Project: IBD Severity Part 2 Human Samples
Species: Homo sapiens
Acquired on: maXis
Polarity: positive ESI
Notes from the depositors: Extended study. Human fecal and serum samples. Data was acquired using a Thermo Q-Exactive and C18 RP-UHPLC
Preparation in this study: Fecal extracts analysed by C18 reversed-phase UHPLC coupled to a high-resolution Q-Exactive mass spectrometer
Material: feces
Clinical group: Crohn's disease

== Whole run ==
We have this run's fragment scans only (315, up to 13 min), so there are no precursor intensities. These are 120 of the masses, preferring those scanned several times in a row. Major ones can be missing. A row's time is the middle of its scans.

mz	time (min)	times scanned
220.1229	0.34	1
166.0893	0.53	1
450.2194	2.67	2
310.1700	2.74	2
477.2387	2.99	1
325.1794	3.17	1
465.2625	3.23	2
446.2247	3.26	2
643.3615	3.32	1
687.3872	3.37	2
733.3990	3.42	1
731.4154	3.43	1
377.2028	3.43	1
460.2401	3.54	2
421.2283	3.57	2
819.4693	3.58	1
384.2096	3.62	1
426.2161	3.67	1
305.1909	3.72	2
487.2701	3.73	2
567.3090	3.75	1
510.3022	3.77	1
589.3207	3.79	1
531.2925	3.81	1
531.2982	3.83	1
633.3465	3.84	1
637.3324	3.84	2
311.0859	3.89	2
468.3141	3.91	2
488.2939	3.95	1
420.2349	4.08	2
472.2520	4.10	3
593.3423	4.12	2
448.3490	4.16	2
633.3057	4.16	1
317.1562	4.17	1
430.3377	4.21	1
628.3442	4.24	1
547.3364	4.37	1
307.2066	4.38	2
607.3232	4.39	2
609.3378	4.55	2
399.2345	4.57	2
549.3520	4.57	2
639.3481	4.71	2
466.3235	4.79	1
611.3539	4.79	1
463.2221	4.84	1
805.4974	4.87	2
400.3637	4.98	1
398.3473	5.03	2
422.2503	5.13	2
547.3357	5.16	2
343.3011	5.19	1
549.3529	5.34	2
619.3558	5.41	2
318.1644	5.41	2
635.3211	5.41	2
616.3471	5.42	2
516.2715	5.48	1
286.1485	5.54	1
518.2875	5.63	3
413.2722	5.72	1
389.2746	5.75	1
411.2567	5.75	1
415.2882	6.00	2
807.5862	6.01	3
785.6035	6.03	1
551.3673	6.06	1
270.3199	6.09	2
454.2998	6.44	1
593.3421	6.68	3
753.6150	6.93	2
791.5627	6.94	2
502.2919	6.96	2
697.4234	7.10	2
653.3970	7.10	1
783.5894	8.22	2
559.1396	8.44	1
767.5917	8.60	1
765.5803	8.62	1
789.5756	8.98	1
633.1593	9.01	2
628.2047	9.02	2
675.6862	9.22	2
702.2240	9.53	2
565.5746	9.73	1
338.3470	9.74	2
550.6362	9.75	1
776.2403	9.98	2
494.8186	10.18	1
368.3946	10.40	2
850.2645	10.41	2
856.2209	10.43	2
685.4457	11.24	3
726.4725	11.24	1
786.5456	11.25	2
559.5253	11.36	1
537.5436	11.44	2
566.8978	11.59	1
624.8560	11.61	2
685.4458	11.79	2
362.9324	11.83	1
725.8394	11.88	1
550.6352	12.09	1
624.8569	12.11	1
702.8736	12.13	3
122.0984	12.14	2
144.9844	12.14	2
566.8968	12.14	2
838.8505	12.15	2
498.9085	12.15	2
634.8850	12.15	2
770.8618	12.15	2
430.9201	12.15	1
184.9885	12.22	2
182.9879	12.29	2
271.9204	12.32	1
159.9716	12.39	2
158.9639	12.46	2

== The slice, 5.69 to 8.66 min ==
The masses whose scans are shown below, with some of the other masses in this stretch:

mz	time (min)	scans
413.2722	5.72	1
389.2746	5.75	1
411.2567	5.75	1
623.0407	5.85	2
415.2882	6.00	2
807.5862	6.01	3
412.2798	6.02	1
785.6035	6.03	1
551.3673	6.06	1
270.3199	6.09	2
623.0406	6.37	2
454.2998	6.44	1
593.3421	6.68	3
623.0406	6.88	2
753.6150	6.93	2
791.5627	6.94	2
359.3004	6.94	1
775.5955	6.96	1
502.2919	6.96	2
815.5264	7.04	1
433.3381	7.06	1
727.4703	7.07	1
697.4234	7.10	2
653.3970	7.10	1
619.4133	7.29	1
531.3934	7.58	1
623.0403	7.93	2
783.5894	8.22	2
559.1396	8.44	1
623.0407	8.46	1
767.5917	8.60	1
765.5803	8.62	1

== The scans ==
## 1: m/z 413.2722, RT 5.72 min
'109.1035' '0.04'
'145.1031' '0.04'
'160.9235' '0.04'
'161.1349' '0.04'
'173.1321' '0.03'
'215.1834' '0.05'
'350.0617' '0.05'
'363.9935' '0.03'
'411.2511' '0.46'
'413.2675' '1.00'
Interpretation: Ion formula probably C24H38NaO4+. A better scan would help confirm this.

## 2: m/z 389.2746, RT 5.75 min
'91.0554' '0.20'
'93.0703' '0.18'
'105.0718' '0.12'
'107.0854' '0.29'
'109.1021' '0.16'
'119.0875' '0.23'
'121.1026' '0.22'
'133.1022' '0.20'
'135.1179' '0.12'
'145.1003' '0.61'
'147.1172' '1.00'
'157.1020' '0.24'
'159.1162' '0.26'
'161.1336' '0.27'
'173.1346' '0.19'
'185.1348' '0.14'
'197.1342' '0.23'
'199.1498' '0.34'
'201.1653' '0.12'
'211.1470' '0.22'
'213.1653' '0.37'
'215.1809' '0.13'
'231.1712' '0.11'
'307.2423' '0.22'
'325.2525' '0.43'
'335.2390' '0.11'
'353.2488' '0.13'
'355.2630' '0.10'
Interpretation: Ion C24H37O4+, likely [M+H]+ of C24H36O4; structure open. A better scan would help confirm this.
Structure candidates for C24H36O4 [M+H]+, most likely first: 3,12-Diketocholanic acid, CC(CCC(=O)O)C1CCC2C3CCC4CC(=O)CCC4(C)C3CC(=O)C12C 0.48; something else 0.52
Peak assignments: 353.2488 C24H33O2+ (2 H2O lost); 335.2390 C24H31O+ (3 H2O lost); 325.2525 C23H33O+ (CH2O2 + H2O lost); 307.2423 C23H31+; 231.1712 C16H23O+; 211.1470 C16H19+; 159.1162 C12H15+; 157.1020 C12H13+; 147.1172 C11H15+; 145.1003 C11H13+; 135.1179 C10H15+; 133.1022 C10H13+; 109.1021 C8H13+; 107.0854 C8H11+; 93.0703 C7H9+; 91.0554 C7H7+

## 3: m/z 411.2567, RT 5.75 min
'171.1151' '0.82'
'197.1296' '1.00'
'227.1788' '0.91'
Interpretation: Appears at about the same time as scan 2, and together they fit one molecule, C24H36O4, as [M+H]+ there and [M+Na]+ here. That would make the ion C24H36NaO4+.
Peak assignments: 227.1788 C17H23+

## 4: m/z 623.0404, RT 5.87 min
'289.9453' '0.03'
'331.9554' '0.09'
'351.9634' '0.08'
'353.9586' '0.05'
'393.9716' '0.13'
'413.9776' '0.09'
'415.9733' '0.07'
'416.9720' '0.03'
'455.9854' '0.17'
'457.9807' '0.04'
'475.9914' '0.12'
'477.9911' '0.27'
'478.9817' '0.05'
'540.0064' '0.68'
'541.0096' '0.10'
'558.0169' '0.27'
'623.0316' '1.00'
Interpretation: Reads as inorganic or metal-containing ion. A better scan would help confirm this.

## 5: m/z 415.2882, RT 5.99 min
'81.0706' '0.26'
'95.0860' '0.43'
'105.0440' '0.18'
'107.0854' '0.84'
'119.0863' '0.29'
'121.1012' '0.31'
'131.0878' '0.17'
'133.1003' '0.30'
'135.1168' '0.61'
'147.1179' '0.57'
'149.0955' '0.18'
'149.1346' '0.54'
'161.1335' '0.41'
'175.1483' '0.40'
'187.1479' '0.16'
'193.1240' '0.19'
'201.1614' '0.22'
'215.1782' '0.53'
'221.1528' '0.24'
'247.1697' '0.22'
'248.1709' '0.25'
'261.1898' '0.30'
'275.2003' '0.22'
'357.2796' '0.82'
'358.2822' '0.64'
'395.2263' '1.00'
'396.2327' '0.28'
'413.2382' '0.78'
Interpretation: Ion formula probably C24H40NaO4+. A better scan would help confirm this.
Peak assignments: 357.2796 C24H37O2+; 275.2003 C18H27O2+; 247.1697 C16H23O2+; 221.1528 C14H21O2+; 187.1479 C14H19+; 175.1483 C13H19+; 161.1335 C12H17+; 149.0955 C10H13O+; 147.1179 C11H15+; 135.1168 C10H15+; 133.1003 C10H13+; 121.1012 C9H13+; 119.0863 C9H11+; 107.0854 C8H11+; 95.0860 C7H11+; 81.0706 C6H9+

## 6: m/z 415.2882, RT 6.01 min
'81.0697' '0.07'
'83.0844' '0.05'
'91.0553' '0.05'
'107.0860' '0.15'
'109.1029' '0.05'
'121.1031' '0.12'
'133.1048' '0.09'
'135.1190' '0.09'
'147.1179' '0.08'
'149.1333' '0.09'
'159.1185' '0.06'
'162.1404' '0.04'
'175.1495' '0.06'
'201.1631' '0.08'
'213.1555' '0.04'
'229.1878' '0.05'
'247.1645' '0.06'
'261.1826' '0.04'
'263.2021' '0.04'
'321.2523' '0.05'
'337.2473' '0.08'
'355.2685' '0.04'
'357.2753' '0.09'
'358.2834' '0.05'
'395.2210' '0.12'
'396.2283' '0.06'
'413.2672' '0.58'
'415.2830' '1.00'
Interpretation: Ion formula probably C24H40NaO4+. A better scan would help confirm this.

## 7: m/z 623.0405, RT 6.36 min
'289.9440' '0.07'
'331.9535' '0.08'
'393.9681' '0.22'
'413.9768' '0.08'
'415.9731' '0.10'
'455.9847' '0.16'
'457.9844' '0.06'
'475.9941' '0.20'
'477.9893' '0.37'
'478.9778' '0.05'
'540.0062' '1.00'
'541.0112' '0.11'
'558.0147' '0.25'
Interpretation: Reads as inorganic or metal-containing ion. A better scan would help confirm this.

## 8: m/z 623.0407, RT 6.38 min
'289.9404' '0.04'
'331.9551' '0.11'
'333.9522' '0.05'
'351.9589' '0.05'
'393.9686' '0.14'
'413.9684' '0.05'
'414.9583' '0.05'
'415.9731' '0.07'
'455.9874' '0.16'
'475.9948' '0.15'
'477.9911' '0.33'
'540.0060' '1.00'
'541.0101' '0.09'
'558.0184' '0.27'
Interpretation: Reads as inorganic or metal-containing ion. A better scan would help confirm this.

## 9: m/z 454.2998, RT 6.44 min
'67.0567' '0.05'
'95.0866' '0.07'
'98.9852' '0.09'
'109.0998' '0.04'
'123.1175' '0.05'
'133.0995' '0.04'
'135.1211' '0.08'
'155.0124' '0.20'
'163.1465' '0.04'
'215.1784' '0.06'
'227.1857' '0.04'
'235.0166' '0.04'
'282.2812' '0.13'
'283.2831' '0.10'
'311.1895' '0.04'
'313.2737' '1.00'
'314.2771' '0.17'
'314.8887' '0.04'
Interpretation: Likely the lipid LPE 16:0 (C21H44NO7P, [M+H]+).
Peak assignments: 313.2737 C19H37O3+; 215.1784 C16H23+; 133.0995 C10H13+; 123.1175 C9H15+; 98.9852 H4O4P+; 95.0866 C7H11+

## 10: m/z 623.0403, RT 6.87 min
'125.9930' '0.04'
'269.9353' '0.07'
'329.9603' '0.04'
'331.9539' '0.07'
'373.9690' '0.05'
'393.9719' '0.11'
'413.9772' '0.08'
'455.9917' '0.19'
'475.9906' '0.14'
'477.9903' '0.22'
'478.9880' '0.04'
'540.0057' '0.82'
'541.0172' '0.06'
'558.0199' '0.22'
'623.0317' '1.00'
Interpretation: Reads as inorganic or metal-containing ion. A better scan would help confirm this.

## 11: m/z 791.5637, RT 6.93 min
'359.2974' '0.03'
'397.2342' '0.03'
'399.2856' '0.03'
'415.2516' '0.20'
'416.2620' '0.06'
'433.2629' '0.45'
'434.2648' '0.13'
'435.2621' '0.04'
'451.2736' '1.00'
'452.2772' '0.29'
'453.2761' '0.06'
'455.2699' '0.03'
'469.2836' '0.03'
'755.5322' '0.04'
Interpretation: Composition C48H80KO6+; not identified further. Another ion of the same compound would help confirm this. Some main peaks are unassigned, so the spectrum may be mixed.

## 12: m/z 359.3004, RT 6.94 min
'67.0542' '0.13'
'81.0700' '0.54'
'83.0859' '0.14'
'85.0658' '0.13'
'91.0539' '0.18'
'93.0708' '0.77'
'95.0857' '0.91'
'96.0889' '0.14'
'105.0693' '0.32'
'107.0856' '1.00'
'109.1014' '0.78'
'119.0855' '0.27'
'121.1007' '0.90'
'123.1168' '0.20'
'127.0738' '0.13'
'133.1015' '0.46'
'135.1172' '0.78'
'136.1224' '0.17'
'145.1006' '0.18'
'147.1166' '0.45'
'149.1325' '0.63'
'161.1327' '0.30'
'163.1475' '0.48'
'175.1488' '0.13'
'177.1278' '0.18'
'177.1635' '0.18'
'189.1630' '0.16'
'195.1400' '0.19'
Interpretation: Ion formula probably C24H39O2+.
Peak assignments: 189.1630 C14H21+; 177.1635 C13H21+; 177.1278 C12H17O+; 175.1488 C13H19+; 163.1475 C12H19+; 161.1327 C12H17+; 149.1325 C11H17+; 147.1166 C11H15+; 145.1006 C11H13+; 135.1172 C10H15+; 133.1015 C10H13+; 127.0738 C7H11O2+; 123.1168 C9H15+; 121.1007 C9H13+; 119.0855 C9H11+; 109.1014 C8H13+; 107.0856 C8H11+; 105.0693 C8H9+; 95.0857 C7H11+; 93.0708 C7H9+; 91.0539 C7H7+; 85.0658 C5H9O+; 83.0859 C6H11+; 81.0700 C6H9+; 67.0542 C5H7+

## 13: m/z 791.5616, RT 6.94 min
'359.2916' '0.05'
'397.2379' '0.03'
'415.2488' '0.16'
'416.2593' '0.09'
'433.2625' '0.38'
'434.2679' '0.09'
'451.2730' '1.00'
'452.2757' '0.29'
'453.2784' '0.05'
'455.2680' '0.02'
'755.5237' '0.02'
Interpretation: Composition C48H80KO6+; not identified further. Another ion of the same compound would help confirm this.

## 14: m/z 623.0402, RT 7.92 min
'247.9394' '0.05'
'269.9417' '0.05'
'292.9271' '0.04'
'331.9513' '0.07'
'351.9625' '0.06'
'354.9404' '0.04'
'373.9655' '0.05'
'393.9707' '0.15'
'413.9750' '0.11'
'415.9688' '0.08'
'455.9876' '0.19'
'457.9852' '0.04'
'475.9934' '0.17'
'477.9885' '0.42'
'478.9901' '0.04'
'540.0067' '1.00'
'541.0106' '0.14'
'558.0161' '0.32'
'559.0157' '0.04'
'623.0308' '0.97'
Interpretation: Reads as inorganic or metal-containing ion. A better scan would help confirm this.

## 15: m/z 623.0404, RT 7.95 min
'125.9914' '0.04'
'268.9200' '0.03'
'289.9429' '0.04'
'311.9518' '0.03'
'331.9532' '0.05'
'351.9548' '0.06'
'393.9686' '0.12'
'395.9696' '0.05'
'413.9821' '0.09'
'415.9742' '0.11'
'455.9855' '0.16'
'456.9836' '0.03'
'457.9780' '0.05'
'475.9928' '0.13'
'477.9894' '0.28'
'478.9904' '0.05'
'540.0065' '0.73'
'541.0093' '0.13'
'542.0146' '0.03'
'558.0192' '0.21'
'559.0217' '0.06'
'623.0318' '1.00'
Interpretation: Reads as inorganic or metal-containing ion. A better scan would help confirm this.

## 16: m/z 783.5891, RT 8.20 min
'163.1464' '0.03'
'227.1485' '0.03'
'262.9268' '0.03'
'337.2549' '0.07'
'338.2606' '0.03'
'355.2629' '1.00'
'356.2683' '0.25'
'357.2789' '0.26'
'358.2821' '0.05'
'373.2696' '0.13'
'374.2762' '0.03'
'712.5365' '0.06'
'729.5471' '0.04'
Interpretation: Ion formula probably C48H79O8+.
Structure candidates for C48H78O8 [M+H]+, most likely first: CC(CCC(=O)O)C1CCC2C3C(O)CC4CC(OC(=O)CCC(C)C5CCC6C7C(O)CC8CC(O)CCC8(C)C7CC(O)C56C)CCC4(C)C3CCC12C 0.25; CC(CCC(=O)OC(=O)CCC(C)C1CCC2C3C(O)CC4CC(O)CCC4(C)C3CC(O)C12C)C1CCC2C3C(O)CC4CC(O)CCC4(C)C3CCC12C 0.16; CC(CCC(=O)OC1CCC2(C)C(C1)CC(O)C1C2CC(O)C2(C)C(C(C)CCC(=O)O)CCC12)C1CCC2C3C(O)CC4CC(O)CCC4(C)C3CCC12C 0.12; CC(CCC(=O)OC1CCC2(C)C(C1)CC(O)C1C2CC(O)C2(C)C(C(C)CCC(=O)O)CCC12)C1CCC2C3CCC4CC(O)CCC4(C)C3CC(O)C12C 0.05; something else 0.42
Peak assignments: 729.5471 C48H73O5+ (3 H2O lost); 373.2696 C24H37O3+; 357.2789 C24H37O2+; 355.2629 C24H35O2+; 337.2549 C17H37O6+

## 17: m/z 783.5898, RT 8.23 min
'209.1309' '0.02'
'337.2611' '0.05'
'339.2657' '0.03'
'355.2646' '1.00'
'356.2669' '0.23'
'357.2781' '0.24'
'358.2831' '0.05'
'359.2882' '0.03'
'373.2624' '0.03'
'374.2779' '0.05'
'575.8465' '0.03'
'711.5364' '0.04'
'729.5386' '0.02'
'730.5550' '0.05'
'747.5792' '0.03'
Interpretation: Ion formula probably C48H79O8+.
Structure candidates for C48H78O8 [M+H]+, most likely first: CC(CCC(=O)O)C1CCC2C3C(O)CC4CC(OC(=O)CCC(C)C5CCC6C7C(O)CC8CC(O)CCC8(C)C7CC(O)C56C)CCC4(C)C3CCC12C 0.25; CC(CCC(=O)OC(=O)CCC(C)C1CCC2C3C(O)CC4CC(O)CCC4(C)C3CC(O)C12C)C1CCC2C3C(O)CC4CC(O)CCC4(C)C3CCC12C 0.16; CC(CCC(=O)OC1CCC2(C)C(C1)CC(O)C1C2CC(O)C2(C)C(C(C)CCC(=O)O)CCC12)C1CCC2C3C(O)CC4CC(O)CCC4(C)C3CCC12C 0.12; CC(CCC(=O)OC1CCC2(C)C(C1)CC(O)C1C2CC(O)C2(C)C(C(C)CCC(=O)O)CCC12)C1CCC2C3CCC4CC(O)CCC4(C)C3CC(O)C12C 0.05; something else 0.42
Peak assignments: 357.2781 C24H37O2+; 355.2646 C24H35O2+

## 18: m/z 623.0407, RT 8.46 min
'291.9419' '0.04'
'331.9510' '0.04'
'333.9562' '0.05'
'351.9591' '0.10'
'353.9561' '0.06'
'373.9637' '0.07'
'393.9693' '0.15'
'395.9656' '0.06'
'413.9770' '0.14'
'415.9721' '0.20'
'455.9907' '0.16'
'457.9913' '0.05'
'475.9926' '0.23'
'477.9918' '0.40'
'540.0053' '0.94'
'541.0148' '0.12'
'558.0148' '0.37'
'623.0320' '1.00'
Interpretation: Reads as inorganic or metal-containing ion. A better scan would help confirm this.

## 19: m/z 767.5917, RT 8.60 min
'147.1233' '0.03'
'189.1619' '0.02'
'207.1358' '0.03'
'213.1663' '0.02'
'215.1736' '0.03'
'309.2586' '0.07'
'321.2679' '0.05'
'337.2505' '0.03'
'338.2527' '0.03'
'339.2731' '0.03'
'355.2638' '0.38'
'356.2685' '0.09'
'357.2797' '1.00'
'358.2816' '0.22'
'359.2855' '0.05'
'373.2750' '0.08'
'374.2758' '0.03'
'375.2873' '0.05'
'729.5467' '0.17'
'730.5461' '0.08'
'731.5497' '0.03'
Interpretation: Ion C48H79O7+, likely [M+H]+ of C48H78O7; structure open. A better scan would help confirm this.
Structure candidates for C48H78O7 [M+H]+, most likely first: CC(CCC(=O)OC1CCC2(C)C(C1)CC(O)C1C2CCC2(C)C(C(C)CCC(=O)O)CCC12)C1CCC2C3C(O)CC4CC(O)CCC4(C)C3CCC12C 0.08; CC(CCC(=O)OC1CCC2(C)C(CCC3C2CC(O)C2(C)C(C(C)CCC(=O)O)CCC32)C1)C1CCC2C3CCC4CC(O)CCC4(C)C3CC(O)C12C 0.06; something else 0.86
Peak assignments: 375.2873 C24H39O3+; 373.2750 C24H37O3+; 357.2797 C24H37O2+; 355.2638 C24H35O2+; 309.2586 C23H33+

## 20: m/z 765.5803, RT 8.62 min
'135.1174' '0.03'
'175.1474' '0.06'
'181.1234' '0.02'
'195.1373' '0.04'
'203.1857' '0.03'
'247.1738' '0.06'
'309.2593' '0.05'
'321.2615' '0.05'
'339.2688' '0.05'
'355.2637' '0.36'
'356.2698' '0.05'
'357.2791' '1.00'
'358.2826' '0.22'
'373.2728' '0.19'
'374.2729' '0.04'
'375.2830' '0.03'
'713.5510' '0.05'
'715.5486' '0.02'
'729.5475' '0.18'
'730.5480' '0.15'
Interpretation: Ion formula probably C48H77O7+.
Structure candidates for C48H76O7 [M+H]+, most likely first: CC(CCC(=O)OC1CCC2(C)C(CCC3C2CC(O)C2(C)C(C(C)CCC(=O)O)CCC32)C1)C1CCC2C3CCC4CC(O)CCC4(C)C3CC(=O)C12C 0.28; something else 0.72
Peak assignments: 729.5475 C48H73O5+ (2 H2O lost); 373.2728 C24H37O3+; 357.2791 C24H37O2+; 355.2637 C24H35O2+; 339.2688 C24H35O+; 321.2615 C17H37O5+; 309.2593 C23H33+; 175.1474 C13H19+

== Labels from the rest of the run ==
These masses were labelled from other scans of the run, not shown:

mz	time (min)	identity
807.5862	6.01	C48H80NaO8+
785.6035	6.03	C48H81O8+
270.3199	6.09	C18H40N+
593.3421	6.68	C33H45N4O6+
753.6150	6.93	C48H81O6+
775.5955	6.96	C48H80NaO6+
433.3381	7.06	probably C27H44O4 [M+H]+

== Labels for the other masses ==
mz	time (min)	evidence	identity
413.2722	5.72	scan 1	tentatively C24H38NaO4+
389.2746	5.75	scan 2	probably C24H36O4 [M+H]+
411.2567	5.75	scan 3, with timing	probably [M+Na]+ of the molecule that gives 389.2746 (C24H36O4)
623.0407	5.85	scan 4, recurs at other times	probably an inorganic or metal-containing ion (perhaps background, or a peak's tail)
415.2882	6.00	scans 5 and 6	tentatively C24H40NaO4+
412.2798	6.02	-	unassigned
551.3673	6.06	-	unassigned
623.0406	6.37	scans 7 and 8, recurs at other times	probably an inorganic or metal-containing ion (perhaps background, or a peak's tail)
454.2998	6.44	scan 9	likely LPE 16:0, C21H44NO7P [M+H]+
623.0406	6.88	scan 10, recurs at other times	probably an inorganic or metal-containing ion (perhaps background, or a peak's tail)
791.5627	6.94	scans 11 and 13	probably C48H80KO6+ (the spectrum may be mixed)
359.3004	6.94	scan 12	tentatively C24H39O2+
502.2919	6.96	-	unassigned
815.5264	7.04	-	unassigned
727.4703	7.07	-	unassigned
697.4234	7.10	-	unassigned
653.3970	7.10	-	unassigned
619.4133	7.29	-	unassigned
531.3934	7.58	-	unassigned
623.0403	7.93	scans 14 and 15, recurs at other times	probably an inorganic or metal-containing ion (perhaps background, or a peak's tail)
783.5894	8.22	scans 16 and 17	tentatively C48H79O8+
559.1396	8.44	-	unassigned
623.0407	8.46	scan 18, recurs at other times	probably an inorganic or metal-containing ion (perhaps background, or a peak's tail)
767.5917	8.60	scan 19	probably C48H78O7 [M+H]+
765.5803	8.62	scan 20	tentatively C48H77O7+

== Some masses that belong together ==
- At 5.75 min, 2 masses probably come from one molecule, C24H36O4: 389.2746 [M+H]+ and 411.2567 [M+Na]+.